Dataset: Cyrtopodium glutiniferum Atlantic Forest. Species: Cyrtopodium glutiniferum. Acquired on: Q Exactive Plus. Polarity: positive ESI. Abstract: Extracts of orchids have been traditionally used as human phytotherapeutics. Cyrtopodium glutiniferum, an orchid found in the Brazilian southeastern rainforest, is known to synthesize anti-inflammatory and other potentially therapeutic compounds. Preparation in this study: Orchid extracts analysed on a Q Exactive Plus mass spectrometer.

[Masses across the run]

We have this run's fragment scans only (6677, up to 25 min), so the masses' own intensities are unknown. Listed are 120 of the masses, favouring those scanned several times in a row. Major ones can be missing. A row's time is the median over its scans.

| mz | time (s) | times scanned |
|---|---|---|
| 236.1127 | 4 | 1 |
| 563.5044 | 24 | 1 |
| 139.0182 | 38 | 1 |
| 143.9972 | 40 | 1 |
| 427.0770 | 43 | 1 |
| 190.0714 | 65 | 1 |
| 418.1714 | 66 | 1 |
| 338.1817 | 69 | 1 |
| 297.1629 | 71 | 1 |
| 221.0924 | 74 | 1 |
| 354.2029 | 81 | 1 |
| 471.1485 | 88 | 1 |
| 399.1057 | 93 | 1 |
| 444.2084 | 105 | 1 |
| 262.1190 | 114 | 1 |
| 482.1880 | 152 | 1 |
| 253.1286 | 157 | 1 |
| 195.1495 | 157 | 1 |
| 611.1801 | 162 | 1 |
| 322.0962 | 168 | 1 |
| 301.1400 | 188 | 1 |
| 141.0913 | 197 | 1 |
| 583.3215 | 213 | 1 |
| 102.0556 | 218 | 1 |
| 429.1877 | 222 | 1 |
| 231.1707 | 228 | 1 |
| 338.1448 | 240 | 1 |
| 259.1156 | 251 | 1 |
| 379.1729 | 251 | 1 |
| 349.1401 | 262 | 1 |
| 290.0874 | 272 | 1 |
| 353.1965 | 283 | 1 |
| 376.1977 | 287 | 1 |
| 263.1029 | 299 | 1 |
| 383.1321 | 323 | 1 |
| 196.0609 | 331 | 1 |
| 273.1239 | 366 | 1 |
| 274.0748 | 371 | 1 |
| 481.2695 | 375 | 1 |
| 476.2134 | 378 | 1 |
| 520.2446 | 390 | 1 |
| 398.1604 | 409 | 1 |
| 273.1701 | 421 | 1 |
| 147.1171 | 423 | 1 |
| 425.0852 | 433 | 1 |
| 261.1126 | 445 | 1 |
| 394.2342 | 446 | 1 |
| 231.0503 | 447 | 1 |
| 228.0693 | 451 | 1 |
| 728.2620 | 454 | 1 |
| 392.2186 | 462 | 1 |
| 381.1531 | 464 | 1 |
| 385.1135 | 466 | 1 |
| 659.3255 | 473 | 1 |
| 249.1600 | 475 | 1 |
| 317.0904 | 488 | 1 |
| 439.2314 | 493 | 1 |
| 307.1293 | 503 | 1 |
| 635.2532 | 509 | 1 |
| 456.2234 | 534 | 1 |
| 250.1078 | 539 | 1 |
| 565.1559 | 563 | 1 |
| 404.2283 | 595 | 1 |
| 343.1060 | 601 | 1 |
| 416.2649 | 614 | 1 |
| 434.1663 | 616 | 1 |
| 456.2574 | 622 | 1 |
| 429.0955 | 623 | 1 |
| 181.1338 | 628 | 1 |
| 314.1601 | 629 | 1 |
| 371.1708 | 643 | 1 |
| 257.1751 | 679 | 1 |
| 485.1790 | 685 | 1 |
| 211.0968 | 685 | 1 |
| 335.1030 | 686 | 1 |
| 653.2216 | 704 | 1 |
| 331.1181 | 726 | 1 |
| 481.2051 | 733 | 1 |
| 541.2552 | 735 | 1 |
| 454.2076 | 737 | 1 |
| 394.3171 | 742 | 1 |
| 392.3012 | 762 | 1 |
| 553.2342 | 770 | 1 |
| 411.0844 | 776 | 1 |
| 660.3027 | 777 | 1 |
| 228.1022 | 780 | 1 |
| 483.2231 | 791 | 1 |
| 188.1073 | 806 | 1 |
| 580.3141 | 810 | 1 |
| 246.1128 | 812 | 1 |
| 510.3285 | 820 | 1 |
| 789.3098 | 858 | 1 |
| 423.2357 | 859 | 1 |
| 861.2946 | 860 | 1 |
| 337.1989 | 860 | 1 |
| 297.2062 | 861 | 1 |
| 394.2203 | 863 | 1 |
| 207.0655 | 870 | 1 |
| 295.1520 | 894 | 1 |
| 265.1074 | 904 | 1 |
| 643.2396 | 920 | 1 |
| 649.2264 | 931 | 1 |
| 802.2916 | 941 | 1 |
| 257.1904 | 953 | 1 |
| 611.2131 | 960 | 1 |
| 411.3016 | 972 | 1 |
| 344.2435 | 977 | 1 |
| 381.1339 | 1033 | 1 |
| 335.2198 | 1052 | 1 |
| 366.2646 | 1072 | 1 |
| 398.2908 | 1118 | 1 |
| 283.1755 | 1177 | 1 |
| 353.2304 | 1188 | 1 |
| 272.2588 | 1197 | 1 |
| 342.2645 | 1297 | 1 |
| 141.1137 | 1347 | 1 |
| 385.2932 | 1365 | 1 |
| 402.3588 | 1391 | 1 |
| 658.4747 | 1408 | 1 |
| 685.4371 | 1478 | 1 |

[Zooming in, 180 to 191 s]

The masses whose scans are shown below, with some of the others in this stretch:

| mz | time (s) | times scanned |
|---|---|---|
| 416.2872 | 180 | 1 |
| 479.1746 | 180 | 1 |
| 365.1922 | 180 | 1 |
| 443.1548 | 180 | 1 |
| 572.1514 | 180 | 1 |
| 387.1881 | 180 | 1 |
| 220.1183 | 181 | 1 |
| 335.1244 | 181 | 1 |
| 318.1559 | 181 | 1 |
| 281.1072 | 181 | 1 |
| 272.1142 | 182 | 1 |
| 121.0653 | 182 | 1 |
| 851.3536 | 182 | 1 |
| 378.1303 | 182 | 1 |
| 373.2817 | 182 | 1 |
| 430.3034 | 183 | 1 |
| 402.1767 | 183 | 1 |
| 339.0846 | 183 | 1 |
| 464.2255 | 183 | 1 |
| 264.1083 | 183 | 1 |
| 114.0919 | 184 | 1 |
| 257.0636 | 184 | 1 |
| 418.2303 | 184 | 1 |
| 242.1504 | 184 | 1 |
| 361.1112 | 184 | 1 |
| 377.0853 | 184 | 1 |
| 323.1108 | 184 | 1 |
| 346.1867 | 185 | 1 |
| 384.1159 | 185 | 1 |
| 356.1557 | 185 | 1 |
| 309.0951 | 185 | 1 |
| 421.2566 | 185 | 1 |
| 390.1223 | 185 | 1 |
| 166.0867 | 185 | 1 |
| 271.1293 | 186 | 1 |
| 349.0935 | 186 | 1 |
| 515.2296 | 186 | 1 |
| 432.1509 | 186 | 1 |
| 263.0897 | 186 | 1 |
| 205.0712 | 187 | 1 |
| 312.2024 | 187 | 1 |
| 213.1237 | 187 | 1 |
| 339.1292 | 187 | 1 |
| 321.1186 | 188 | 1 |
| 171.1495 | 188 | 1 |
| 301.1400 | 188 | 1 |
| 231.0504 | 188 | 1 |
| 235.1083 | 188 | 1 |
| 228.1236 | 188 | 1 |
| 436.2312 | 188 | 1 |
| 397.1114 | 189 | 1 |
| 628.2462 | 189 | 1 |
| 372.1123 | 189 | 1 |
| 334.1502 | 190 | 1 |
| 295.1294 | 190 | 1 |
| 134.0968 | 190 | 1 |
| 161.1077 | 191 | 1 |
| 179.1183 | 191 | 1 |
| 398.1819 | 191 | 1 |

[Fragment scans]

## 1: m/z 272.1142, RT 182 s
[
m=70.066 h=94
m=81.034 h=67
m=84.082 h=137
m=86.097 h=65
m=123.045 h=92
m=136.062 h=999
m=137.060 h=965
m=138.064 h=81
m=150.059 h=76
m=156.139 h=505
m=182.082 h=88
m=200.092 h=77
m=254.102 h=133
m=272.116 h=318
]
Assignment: Composition C12H18NO6+; not identified further. Another ion of the same compound would help confirm this. Estimated probability 0.92.
Assigned peaks: m/z 70.066 C4H8N+; m/z 81.034 C5H5O+; m/z 84.082 C5H10N+; m/z 86.097 C5H12N+; m/z 123.045 C7H7O2+; m/z 137.060 C8H9O2+; m/z 156.139 C9H18NO+; m/z 182.082 C9H12NO3+ (C3H6O3 lost); m/z 200.092 C9H14NO4+ (C3H4O2 lost); m/z 272.116 precursor

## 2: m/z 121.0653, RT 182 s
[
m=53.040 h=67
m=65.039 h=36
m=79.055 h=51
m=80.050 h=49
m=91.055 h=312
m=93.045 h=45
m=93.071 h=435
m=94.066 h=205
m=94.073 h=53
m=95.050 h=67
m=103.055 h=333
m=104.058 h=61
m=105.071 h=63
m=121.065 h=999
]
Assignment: Composition C8H9O+; not identified further. Estimated probability 1.00.
Assigned peaks: m/z 53.040 C4H5+ (C4H4O lost); m/z 65.039 C5H5+ (C3H4O lost); m/z 79.055 C6H7+ (C2H2O lost); m/z 91.055 C7H7+ (CH2O lost); m/z 93.071 C7H9+ (CO lost); m/z 95.050 C6H7O+ (C2H2 lost); m/z 103.055 C8H7+ (H2O lost); m/z 121.065 precursor

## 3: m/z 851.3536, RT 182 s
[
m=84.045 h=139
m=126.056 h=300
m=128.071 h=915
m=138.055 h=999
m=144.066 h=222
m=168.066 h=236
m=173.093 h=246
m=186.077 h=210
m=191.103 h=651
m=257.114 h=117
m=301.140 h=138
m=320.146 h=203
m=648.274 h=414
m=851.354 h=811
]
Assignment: C34H55N6O19+; most likely C34H54N6O19 as [M+H]+. No structure assigned. Estimated probability 0.94. Class: Carboxylic acids and derivatives.
Assigned peaks: m/z 84.045 C4H6NO+; m/z 126.056 C6H8NO2+; m/z 128.071 C6H10NO2+; m/z 138.055 C7H8NO2+; m/z 144.066 C6H10NO3+; m/z 168.066 C8H10NO3+; m/z 173.093 C7H13N2O3+; m/z 186.077 C8H12NO4+; m/z 191.103 C7H15N2O4+; m/z 257.114 C11H17N2O5+; m/z 301.140 C13H21N2O6+; m/z 320.146 C12H22N3O7+; m/z 851.354 precursor
Candidates for C34H54N6O19 [M+H]+, with the chance of each: (NAG)(anNAM)-Aem, CC(=O)NC1C(OC2C3COC(O3)C(NC(C)=O)C2OC(C)C(=O)NC(C)C(=O)NC(CCC(=O)NC(CCCC(N)C(=O)O)C(=O)O)C(=O)O)OC(CO)C(O)C1O (6%); CC(=O)NC1C(OC2C3COC(O3)C(NC(C)=O)C2OC(C)C(=O)NC(C)C(=O)NC(CCC(=O)O)C(=O)NC(CCCC(N)C(=O)O)C(=O)O)OC(CO)C(O)C1O (5%); not listed (89%)

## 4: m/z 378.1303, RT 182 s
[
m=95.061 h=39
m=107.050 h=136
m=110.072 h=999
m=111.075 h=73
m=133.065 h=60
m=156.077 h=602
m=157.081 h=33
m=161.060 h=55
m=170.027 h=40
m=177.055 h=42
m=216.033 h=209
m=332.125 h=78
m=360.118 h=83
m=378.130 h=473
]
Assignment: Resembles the [M+H]+ spectrum of C4:0 N-Acyl Histidine (CCCC(=O)NC(Cc1c[nH]cn1)C(=O)O, m/z 226.1186); the precursor differs by +C7H4O4. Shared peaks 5, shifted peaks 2. That gives C17H19N3O7 ([M+H]+). The formula is firmer than the structure.
Assigned peaks: m/z 95.061 C5H7N2+; m/z 110.072 C5H8N3+; m/z 156.077 C6H10N3O2+; m/z 378.130 precursor

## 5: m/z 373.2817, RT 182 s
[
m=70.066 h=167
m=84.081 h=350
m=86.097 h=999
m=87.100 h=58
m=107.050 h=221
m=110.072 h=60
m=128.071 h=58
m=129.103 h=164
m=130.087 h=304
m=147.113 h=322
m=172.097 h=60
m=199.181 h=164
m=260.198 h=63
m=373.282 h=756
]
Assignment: Formula C18H36N4O4, ion [M+H]+. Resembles isoleucylisoleucyllysine (CCC(C)C(N)C(=O)NC(C(=O)NC(CCCCN)C(=O)O)C(C)CC) but not peak for peak; possibly an isomer. Class: Organic Polymers / Polypeptides.
Assigned peaks: m/z 70.066 C4H8N+; m/z 84.081 C5H10N+; m/z 86.097 C5H12N+; m/z 110.072 C5H8N3+; m/z 128.071 C6H10NO2+; m/z 129.103 C6H13N2O+; m/z 130.087 C6H12NO2+; m/z 147.113 C6H15N2O2+; m/z 199.181 C11H23N2O+; m/z 260.198 C12H26N3O3+; m/z 373.282 precursor

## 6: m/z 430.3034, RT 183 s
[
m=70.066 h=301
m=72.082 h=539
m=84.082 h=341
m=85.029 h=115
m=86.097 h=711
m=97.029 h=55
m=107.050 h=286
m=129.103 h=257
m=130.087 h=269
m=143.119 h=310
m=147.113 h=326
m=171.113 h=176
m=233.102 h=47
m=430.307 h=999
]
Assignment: C20H40N5O5+; most likely C20H39N5O5 as [M+H]+. No structure assigned. Estimated probability 0.95. Class: Polypeptides.
Assigned peaks: m/z 70.066 C4H8N+; m/z 72.082 C4H10N+; m/z 84.082 C5H10N+; m/z 85.029 C4H5O2+; m/z 86.097 C5H12N+; m/z 97.029 C5H5O2+; m/z 107.050 C7H7O+; m/z 129.103 C6H13N2O+; m/z 130.087 C6H12NO2+; m/z 143.119 C7H15N2O+; m/z 147.113 C6H15N2O2+; m/z 171.113 C8H15N2O2+; m/z 430.307 precursor

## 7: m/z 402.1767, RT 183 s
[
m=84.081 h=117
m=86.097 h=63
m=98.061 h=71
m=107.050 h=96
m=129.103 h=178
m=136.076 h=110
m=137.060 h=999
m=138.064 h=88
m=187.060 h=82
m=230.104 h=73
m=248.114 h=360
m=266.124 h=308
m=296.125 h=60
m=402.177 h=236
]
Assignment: C18H28NO9+; most likely C18H27NO9 as [M+H]+. No structure assigned. Estimated probability 0.96.
Assigned peaks: m/z 84.081 C5H10N+; m/z 86.097 C5H12N+; m/z 98.061 C5H8NO+; m/z 107.050 C7H7O+; m/z 136.076 C8H10NO+; m/z 137.060 C8H9O2+; m/z 187.060 C8H11O5+; m/z 230.104 C10H16NO5+; m/z 248.114 C10H18NO6+; m/z 266.124 C10H20NO7+; m/z 402.177 precursor

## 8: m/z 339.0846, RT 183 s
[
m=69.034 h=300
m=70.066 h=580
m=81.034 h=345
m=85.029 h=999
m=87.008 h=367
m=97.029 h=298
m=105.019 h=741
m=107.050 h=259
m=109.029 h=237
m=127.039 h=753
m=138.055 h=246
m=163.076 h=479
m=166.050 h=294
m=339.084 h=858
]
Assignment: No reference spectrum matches. Formula: undetermined. Fragments with one fitting formula: 166.050 C8H8NO3+, 127.039 C6H7O3+, 109.029 C6H5O2+, 107.050 C7H7O+, 105.019 C3H5O4+, 97.029 C5H5O2+, 87.008 C3H3O3+, 85.029 C4H5O2+, 81.034 C5H5O+, 70.066 C4H8N+, 69.034 C4H5O+. Possible markers: 70.066 (proline immonium).

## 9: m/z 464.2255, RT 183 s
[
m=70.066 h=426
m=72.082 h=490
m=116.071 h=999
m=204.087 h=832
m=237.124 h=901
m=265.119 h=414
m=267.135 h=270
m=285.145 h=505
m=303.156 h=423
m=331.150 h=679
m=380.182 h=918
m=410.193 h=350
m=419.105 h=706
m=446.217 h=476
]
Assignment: C19H34N3O10+; most likely C19H33N3O10 as [M+H]+. No structure assigned. Estimated probability 0.75.
Assigned peaks: m/z 70.066 C4H8N+; m/z 72.082 C4H10N+; m/z 116.071 C5H10NO2+; m/z 204.087 C8H14NO5+; m/z 237.124 C12H17N2O3+; m/z 267.135 C13H19N2O4+; m/z 285.145 C13H21N2O5+; m/z 303.156 C13H23N2O6+; m/z 446.217 C19H32N3O9+ (H2O lost)
Candidates for C19H33N3O10 [M+H]+, with the chance of each: CC(C)C(NC(=O)C(CO)NCC(=O)C(O)C(O)C(O)CO)C(=O)N1CCCC1C(=O)O (in silico) (10%); not listed (90%)

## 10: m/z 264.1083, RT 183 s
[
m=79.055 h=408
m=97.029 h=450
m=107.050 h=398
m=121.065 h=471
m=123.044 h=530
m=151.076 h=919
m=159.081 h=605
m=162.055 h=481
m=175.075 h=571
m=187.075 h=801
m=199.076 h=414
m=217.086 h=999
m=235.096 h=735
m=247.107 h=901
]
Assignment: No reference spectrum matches. Formula: undetermined. Fragments with one fitting formula: 97.029 C5H5O2+.

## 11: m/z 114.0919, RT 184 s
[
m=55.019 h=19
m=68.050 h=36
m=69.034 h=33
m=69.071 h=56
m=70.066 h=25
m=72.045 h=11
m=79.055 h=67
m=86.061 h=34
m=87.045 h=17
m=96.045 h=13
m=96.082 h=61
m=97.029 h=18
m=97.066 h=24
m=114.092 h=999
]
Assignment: Composition C6H12NO+; not identified further. Estimated probability 1.00.
Assigned peaks: m/z 55.019 C3H3O+ (C3H9N lost); m/z 68.050 C4H6N+ (C2H6O lost); m/z 69.034 C4H5O+ (C2H7N lost); m/z 69.071 C5H9+ (CH3NO lost); m/z 70.066 C4H8N+ (C2H4O lost); m/z 72.045 C3H6NO+ (C3H6 lost); m/z 79.055 C6H7+ (H2O + NH3 lost); m/z 86.061 C4H8NO+ (C2H4 lost); m/z 96.082 C6H10N+ (H2O lost); m/z 97.066 C6H9O+ (NH3 lost); m/z 114.092 precursor

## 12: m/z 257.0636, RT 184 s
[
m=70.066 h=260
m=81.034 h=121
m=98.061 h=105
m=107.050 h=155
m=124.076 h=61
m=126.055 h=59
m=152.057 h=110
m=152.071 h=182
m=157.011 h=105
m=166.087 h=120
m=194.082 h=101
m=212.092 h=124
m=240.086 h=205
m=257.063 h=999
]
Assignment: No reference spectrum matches. Formula: undetermined. Fragments with one fitting formula: 126.055 C6H8NO2+, 107.050 C7H7O+, 98.061 C5H8NO+, 81.034 C5H5O+, 70.066 C4H8N+. Possible markers: 70.066 (proline immonium).

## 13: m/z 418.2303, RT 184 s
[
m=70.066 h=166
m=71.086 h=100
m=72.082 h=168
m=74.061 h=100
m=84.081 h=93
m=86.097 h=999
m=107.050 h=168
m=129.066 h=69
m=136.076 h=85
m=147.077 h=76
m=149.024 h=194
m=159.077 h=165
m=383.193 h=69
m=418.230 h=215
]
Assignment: Tentative composition C17H32N5O7+. Estimated probability 0.58.
Assigned peaks: m/z 70.066 C4H8N+; m/z 71.086 C5H11+; m/z 72.082 C4H10N+; m/z 74.061 C3H8NO+; m/z 84.081 C5H10N+; m/z 86.097 C5H12N+; m/z 107.050 C7H7O+; m/z 129.066 C5H9N2O2+; m/z 136.076 C8H10NO+; m/z 147.077 C5H11N2O3+; m/z 149.024 C8H5O3+; m/z 159.077 C6H11N2O3+; m/z 418.230 precursor

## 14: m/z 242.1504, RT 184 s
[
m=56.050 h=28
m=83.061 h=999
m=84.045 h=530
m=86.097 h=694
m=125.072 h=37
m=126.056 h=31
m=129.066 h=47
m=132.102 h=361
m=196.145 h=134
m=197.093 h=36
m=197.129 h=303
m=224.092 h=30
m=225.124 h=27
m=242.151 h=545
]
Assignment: Composition C11H20N3O3+; not identified further. Estimated probability 0.99. Class: Carboxylic acids and derivatives.
Assigned peaks: m/z 83.061 C4H7N2+; m/z 84.045 C4H6NO+; m/z 86.097 C5H12N+; m/z 129.066 C5H9N2O2+; m/z 132.102 C6H14NO2+; m/z 196.145 C10H18N3O+ (CH2O2 lost); m/z 197.129 C10H17N2O2+ (CH3NO lost); m/z 242.151 precursor
Candidates, with the chance of each: Gln-Leu, CC(C)CC(NC(=O)C(N)CCC(N)=O)C(=O)O as [M+H-H2O]+ (8%); CC(C)CC1NC(=O)C(CCC(N)=O)NC1=O as [M+H]+ (6%); Gln-Ile, CCC(C)C(NC(=O)C(N)CCC(N)=O)C(=O)O as [M+H-H2O]+ (3%); not listed (83%)

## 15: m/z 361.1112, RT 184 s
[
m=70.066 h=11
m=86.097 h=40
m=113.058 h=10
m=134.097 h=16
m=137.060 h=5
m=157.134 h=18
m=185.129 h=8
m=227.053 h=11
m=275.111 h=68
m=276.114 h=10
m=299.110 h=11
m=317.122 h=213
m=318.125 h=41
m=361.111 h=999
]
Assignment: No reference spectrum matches. Formula: undetermined. Neutral losses: CO2 to 317.122, C3H2O3 to 275.111. Fragments with one fitting formula: 134.097 C9H12N+, 86.097 C5H12N+, 70.066 C4H8N+. Possible markers: 86.097 (leucine or isoleucine immonium).

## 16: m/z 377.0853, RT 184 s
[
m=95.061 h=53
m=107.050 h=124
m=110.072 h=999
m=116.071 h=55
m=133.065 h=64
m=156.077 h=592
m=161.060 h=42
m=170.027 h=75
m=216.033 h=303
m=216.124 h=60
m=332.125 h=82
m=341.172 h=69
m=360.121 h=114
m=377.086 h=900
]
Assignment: Composition C13H22KO10+; not identified further. Another ion of the same compound would help confirm this.

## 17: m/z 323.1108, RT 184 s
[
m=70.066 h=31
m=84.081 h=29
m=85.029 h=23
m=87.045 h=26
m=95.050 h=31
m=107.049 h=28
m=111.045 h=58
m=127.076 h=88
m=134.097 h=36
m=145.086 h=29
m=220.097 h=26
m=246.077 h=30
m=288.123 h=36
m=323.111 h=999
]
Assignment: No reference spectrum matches. Formula: undetermined. Fragments with one fitting formula: 134.097 C9H12N+, 127.076 C7H11O2+, 111.045 C6H7O2+, 107.049 C7H7O+, 95.050 C6H7O+, 87.045 C4H7O2+, 85.029 C4H5O2+, 84.081 C5H10N+, 70.066 C4H8N+. Possible markers: 84.081 (lysine or pipecolate immonium), 70.066 (proline immonium).

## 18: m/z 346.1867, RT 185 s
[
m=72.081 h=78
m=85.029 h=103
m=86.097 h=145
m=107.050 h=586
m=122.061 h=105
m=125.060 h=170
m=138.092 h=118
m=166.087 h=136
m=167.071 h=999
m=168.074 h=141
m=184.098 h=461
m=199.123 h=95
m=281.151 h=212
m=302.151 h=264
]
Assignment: Tentative composition C16H28NO7+. Estimated probability 0.78.
Assigned peaks: m/z 85.029 C4H5O2+; m/z 107.050 C7H7O+; m/z 125.060 C7H9O2+; m/z 166.087 C9H12NO2+; m/z 167.071 C9H11O3+; m/z 184.098 C9H14NO3+

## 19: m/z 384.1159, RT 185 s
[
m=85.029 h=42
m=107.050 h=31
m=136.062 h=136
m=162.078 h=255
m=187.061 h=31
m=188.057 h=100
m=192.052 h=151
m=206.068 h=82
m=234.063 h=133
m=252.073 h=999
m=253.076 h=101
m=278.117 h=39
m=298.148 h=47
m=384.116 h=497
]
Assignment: [M+H]+ of S-N6-succinyladenosine (C14H17N5O8); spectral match. O=C(O)CC(Nc1ncnc2c1ncn2C1OC(CO)C(O)C1O)C(=O)O Stereochemistry is not determined. Class: Nucleosides, nucleotides, and analogues / Purine nucleosides.
Assigned peaks: m/z 85.029 C4H5O2+; m/z 136.062 C5H6N5+ protonated adenine; m/z 384.116 precursor

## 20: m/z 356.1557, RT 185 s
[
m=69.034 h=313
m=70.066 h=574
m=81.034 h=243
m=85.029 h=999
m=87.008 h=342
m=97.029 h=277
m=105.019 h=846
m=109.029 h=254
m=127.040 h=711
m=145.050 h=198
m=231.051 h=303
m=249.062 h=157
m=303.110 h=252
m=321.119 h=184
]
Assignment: Composition C13H26NO10+; not identified further. Estimated probability 1.00.
Assigned peaks: m/z 69.034 C4H5O+; m/z 81.034 C5H5O+; m/z 85.029 C4H5O2+; m/z 87.008 C3H3O3+; m/z 97.029 C5H5O2+; m/z 105.019 C3H5O4+; m/z 109.029 C6H5O2+; m/z 127.040 C6H7O3+; m/z 145.050 C6H9O4+; m/z 303.110 C13H19O8+ (2 H2O + NH3 lost); m/z 321.119 C13H21O9+ (H2O + NH3 lost)

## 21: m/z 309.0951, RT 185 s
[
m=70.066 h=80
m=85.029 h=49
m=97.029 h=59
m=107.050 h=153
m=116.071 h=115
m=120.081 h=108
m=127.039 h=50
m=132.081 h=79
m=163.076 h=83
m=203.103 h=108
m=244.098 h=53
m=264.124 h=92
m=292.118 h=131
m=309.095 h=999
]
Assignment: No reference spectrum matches. Formula: undetermined. Fragments with one fitting formula: 132.081 C9H10N+, 127.039 C6H7O3+, 120.081 C8H10N+, 116.071 C5H10NO2+, 107.050 C7H7O+, 97.029 C5H5O2+, 85.029 C4H5O2+, 70.066 C4H8N+. Possible markers: 120.081 (phenylalanine immonium), 70.066 (proline immonium).

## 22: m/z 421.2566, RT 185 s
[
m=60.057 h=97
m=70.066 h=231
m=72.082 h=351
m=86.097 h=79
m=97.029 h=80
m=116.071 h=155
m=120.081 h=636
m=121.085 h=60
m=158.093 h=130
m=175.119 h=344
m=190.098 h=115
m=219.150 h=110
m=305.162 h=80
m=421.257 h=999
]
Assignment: C20H33N6O4+; most likely C20H32N6O4 as [M+H]+. No structure assigned. Estimated probability 1.00. Class: Polypeptides.
Assigned peaks: m/z 70.066 C4H8N+; m/z 72.082 C4H10N+; m/z 86.097 C5H12N+; m/z 97.029 C5H5O2+; m/z 116.071 C5H10NO2+; m/z 120.081 C8H10N+; m/z 158.093 C6H12N3O2+; m/z 175.119 C6H15N4O2+; m/z 190.098 C10H12N3O+; m/z 219.150 C13H19N2O+; m/z 305.162 C15H21N4O3+; m/z 421.257 precursor
Candidates for C20H32N6O4 [M+H]+, with the chance of each: Val-Phe-Arg, CC(C)C(N)C(=O)NC(Cc1ccccc1)C(=O)NC(CCCN=C(N)N)C(=O)O (43%); phenylalanylvalylarginine, CC(C)C(NC(=O)C(N)Cc1ccccc1)C(=O)NC(CCCN=C(N)N)C(=O)O (3%); not listed (54%)

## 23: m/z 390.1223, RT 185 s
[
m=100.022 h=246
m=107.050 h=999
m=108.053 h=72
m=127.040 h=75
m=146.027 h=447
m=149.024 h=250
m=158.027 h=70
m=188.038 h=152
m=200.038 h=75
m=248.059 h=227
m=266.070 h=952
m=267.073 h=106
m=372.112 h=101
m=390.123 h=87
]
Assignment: Composition C16H24NO8S+; not identified further. Estimated probability 0.96.
Assigned peaks: m/z 100.022 C4H6NS+; m/z 107.050 C7H7O+; m/z 127.040 C6H7O3+; m/z 146.027 C5H8NO2S+; m/z 149.024 C8H5O3+; m/z 158.027 C6H8NO2S+; m/z 188.038 C7H10NO3S+; m/z 200.038 C8H10NO3S+; m/z 248.059 C9H14NO5S+; m/z 266.070 C9H16NO6S+; m/z 372.112 C16H22NO7S+ (H2O lost); m/z 390.123 precursor

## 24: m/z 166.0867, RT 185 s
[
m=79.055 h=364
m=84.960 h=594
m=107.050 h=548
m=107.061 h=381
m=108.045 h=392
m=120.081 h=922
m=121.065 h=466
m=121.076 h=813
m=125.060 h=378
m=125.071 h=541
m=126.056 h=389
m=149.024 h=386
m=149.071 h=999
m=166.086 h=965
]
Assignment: Composition C9H12NO2+; not identified further. Estimated probability 0.97.
Assigned peaks: m/z 79.055 C6H7+ (C3H5NO2 lost); m/z 107.050 C7H7O+ (C2H5NO lost); m/z 108.045 C6H6NO+ (C3H6O lost); m/z 120.081 C8H10N+ (CH2O2 lost); m/z 121.065 C8H9O+ (CH3NO lost); m/z 125.060 C7H9O2+ (C2H3N lost); m/z 126.056 C6H8NO2+ (C3H4 lost); m/z 166.086 precursor

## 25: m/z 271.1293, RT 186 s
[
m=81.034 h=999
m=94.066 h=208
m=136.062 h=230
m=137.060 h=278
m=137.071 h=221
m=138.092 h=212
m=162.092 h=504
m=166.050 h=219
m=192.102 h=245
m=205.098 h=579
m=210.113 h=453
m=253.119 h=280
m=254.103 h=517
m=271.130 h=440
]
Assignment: Composition C12H19N2O5+; not identified further. Estimated probability 0.99.
Assigned peaks: m/z 81.034 C5H5O+; m/z 94.066 C6H8N+; m/z 136.062 C4H10NO4+; m/z 137.060 C8H9O2+; m/z 137.071 C7H9N2O+; m/z 138.092 C8H12NO+; m/z 162.092 C10H12NO+; m/z 166.050 C8H8NO3+; m/z 192.102 C11H14NO2+ (CH5NO3 lost); m/z 205.098 C11H13N2O2+; m/z 210.113 C11H16NO3+ (CH3NO2 lost); m/z 254.103 C12H16NO5+ (NH3 lost); m/z 271.130 precursor

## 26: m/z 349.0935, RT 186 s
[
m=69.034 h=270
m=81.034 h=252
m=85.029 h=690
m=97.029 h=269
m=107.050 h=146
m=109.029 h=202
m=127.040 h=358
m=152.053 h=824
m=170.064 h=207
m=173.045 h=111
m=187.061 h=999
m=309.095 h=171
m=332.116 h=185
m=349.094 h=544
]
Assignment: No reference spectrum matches. Formula: undetermined. Fragments with one fitting formula: 127.040 C6H7O3+, 109.029 C6H5O2+, 107.050 C7H7O+, 97.029 C5H5O2+, 85.029 C4H5O2+, 81.034 C5H5O+, 69.034 C4H5O+.

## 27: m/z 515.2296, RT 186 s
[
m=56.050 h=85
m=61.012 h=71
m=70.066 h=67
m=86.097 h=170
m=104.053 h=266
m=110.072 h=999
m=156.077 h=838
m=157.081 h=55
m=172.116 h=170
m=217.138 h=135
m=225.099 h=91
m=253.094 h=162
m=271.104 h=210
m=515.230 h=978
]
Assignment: C21H35N6O7S+; most likely C21H34N6O7S as [M+H]+. No structure assigned. Estimated probability 1.00. Class: Polypeptides.
Assigned peaks: m/z 56.050 C3H6N+; m/z 61.012 C2H5S+; m/z 70.066 C4H8N+; m/z 86.097 C5H12N+; m/z 104.053 C4H10NS+; m/z 110.072 C5H8N3+; m/z 156.077 C6H10N3O2+; m/z 172.116 C9H18NS+; m/z 217.138 C10H21N2OS+; m/z 253.094 C10H13N4O4+; m/z 271.104 C10H15N4O5+; m/z 515.230 precursor

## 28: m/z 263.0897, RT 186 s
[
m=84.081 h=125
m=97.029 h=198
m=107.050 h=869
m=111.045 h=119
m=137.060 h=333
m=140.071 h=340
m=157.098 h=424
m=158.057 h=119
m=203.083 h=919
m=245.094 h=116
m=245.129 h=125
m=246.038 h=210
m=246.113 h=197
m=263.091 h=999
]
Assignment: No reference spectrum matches. Formula: undetermined. Fragments with one fitting formula: 157.098 C7H13N2O2+, 140.071 C7H10NO2+, 111.045 C6H7O2+, 107.050 C7H7O+, 97.029 C5H5O2+, 84.081 C5H10N+.

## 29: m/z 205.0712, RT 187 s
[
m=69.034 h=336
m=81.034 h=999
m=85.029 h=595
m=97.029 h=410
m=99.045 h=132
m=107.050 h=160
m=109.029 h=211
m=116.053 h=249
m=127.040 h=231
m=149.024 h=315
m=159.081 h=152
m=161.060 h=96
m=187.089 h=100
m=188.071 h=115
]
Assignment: Composition C8H13O6+; not identified further. Estimated probability 0.99.
Assigned peaks: m/z 69.034 C4H5O+; m/z 81.034 C5H5O+; m/z 85.029 C4H5O2+; m/z 97.029 C5H5O2+; m/z 99.045 C5H7O2+; m/z 107.050 C7H7O+; m/z 109.029 C6H5O2+; m/z 127.040 C6H7O3+ (C2H6O3 lost)

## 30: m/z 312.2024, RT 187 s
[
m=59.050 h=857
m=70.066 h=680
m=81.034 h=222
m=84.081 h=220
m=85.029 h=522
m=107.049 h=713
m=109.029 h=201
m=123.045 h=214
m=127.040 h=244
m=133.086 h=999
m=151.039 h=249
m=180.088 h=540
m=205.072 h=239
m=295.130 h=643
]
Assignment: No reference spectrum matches. Formula: undetermined. Fragments with one fitting formula: 133.086 C6H13O3+, 109.029 C6H5O2+, 107.049 C7H7O+, 85.029 C4H5O2+, 84.081 C5H10N+, 81.034 C5H5O+, 70.066 C4H8N+. Possible markers: 133.086 (polyethylene glycol unit), 84.081 (lysine or pipecolate immonium), 70.066 (proline immonium).

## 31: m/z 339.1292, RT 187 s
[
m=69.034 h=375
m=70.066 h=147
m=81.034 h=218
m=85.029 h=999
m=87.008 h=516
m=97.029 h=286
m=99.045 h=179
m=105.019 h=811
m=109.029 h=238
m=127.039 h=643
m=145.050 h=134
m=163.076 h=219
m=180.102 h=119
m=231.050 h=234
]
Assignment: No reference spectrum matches. Formula: undetermined. Fragments with one fitting formula: 127.039 C6H7O3+, 109.029 C6H5O2+, 105.019 C3H5O4+, 99.045 C5H7O2+, 97.029 C5H5O2+, 87.008 C3H3O3+, 85.029 C4H5O2+, 81.034 C5H5O+, 69.034 C4H5O+.

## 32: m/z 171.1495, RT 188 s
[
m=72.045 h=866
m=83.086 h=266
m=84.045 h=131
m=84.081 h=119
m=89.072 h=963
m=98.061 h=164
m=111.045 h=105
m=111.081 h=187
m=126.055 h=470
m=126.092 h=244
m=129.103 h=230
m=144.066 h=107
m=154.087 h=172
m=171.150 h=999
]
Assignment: C9H19N2O+; most likely C9H18N2O as [M+H]+. No structure assigned. Estimated probability 0.91.
Assigned peaks: m/z 72.045 C3H6NO+ (C6H13N lost); m/z 83.086 C6H11+ (C3H8N2O lost); m/z 84.045 C4H6NO+ (C5H13N lost); m/z 84.081 C5H10N+ (C4H9NO lost); m/z 89.072 C3H9N2O+ (C6H10 lost); m/z 98.061 C5H8NO+ (C4H11N lost); m/z 111.081 C7H11O+ (C2H8N2 lost); m/z 126.092 C7H12NO+ (C2H7N lost); m/z 129.103 C6H13N2O+ (C3H6 lost); m/z 171.150 precursor
Candidates for C9H18N2O [M+H]+, with the chance of each: 3-Cyclohexyl-1,1-dimethylurea, CN(C)C(=O)NC1CCCCC1 (19%); not listed (81%)

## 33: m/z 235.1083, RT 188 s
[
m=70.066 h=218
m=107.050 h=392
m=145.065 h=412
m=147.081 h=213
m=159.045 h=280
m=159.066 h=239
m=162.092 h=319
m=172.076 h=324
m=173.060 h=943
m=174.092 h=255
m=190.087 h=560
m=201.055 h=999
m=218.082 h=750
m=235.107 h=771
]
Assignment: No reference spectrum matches. Candidate ion formulas, none certain: C12H15N2O3+, score 0.94. The first would be C12H14N2O3 as [M+H]+. If C12H15N2O3+: fragment formulas: 218.082 C12H12NO3+, 190.087 C11H12NO2+, 174.092 C11H12NO+, 173.060 C11H9O2+, 172.076 C11H10NO+, 162.092 C10H12NO+, 159.045 C10H7O2+, 147.081 C10H11O+, 145.065 C10H9O+, 107.050 C7H7O+, 70.066 C4H8N+. Neutral losses: NH3 to 218.082, CH3NO to 190.087.

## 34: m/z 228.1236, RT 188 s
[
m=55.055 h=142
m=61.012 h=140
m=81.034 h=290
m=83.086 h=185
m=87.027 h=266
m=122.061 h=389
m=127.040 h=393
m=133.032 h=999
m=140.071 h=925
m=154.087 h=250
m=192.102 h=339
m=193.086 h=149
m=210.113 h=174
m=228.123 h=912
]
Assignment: Tentative composition C11H18NO4+. Estimated probability 0.59.
Assigned peaks: m/z 55.055 C4H7+; m/z 81.034 C5H5O+; m/z 83.086 C6H11+; m/z 122.061 C7H8NO+; m/z 127.040 C6H7O3+; m/z 140.071 C7H10NO2+ (C4H8O2 lost); m/z 154.087 C8H12NO2+ (C3H6O2 lost); m/z 192.102 C11H14NO2+ (2 H2O lost); m/z 210.113 C11H16NO3+ (H2O lost); m/z 228.123 precursor

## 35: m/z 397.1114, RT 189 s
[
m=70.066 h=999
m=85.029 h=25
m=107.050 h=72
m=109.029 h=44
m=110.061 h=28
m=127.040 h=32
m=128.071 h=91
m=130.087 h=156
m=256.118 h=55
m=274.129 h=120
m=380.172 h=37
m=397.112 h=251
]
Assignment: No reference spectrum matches. Formula: undetermined. Fragments with one fitting formula: 130.087 C6H12NO2+, 128.071 C6H10NO2+, 107.050 C7H7O+, 70.066 C4H8N+. Possible markers: 70.066 (proline immonium).

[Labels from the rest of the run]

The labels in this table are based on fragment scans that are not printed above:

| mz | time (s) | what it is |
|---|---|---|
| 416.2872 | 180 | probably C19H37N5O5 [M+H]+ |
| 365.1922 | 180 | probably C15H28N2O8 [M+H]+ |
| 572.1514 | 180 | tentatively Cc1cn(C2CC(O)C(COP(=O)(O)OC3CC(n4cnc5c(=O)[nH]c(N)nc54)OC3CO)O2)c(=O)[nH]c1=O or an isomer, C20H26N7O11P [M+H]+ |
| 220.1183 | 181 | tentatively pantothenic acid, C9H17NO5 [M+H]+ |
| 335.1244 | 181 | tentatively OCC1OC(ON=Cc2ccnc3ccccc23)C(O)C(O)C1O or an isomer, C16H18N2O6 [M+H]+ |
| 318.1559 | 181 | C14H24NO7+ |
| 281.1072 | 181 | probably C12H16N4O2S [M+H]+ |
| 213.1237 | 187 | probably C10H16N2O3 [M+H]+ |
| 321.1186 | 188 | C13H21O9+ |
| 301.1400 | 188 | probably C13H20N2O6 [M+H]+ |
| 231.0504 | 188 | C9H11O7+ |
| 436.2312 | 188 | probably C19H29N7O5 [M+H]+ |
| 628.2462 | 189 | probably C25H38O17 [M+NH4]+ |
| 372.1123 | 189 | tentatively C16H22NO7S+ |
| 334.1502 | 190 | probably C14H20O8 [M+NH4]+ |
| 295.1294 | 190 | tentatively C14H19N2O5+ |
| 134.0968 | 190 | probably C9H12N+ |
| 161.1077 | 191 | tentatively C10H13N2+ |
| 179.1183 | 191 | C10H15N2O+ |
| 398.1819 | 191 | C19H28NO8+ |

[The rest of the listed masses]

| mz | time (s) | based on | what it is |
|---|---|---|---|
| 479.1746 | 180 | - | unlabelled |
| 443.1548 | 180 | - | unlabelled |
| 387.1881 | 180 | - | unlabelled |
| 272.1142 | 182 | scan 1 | probably C12H18NO6+ |
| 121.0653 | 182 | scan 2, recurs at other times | C8H9O+ (perhaps background, or a peak's tail) |
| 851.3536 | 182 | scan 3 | probably C34H54N6O19 [M+H]+ |
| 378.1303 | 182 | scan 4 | probably C17H19N3O7 [M+H]+ |
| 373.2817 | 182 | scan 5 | tentatively isoleucylisoleucyllysine or an isomer, C18H36N4O4 [M+H]+ |
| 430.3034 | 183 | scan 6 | probably C20H39N5O5 [M+H]+ |
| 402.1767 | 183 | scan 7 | probably C18H27NO9 [M+H]+ |
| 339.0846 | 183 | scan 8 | unlabelled |
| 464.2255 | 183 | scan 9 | probably C19H33N3O10 [M+H]+ |
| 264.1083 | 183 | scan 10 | unlabelled |
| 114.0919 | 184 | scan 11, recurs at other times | C6H12NO+ (perhaps background, or a peak's tail) |
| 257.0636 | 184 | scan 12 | unlabelled |
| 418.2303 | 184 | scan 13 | tentatively C17H32N5O7+ |
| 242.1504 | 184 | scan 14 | C11H20N3O3+ |
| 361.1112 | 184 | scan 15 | unlabelled |
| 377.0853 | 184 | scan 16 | probably C13H22KO10+ |
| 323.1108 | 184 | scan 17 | unlabelled |
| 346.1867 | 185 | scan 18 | tentatively C16H28NO7+ |
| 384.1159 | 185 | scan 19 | putatively S-N6-succinyladenosine, C14H17N5O8 [M+H]+ |
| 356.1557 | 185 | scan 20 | C13H26NO10+ |
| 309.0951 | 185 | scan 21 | unlabelled |
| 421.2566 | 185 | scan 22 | probably C20H32N6O4 [M+H]+ |
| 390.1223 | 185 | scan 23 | C16H24NO8S+ |
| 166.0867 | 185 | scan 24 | C9H12NO2+ |
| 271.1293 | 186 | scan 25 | C12H19N2O5+ |
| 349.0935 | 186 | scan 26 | unlabelled |
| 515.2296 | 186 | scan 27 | probably C21H34N6O7S [M+H]+ |
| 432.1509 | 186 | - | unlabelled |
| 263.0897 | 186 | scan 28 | unlabelled |
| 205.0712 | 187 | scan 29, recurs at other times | C8H13O6+ (perhaps background, or a peak's tail) |
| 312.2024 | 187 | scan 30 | unlabelled |
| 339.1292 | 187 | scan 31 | unlabelled |
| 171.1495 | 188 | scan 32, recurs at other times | probably C9H18N2O [M+H]+ (perhaps background, or a peak's tail) |
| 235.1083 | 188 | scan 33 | unlabelled |
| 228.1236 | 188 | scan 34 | tentatively C11H18NO4+ |
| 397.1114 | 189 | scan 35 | unlabelled |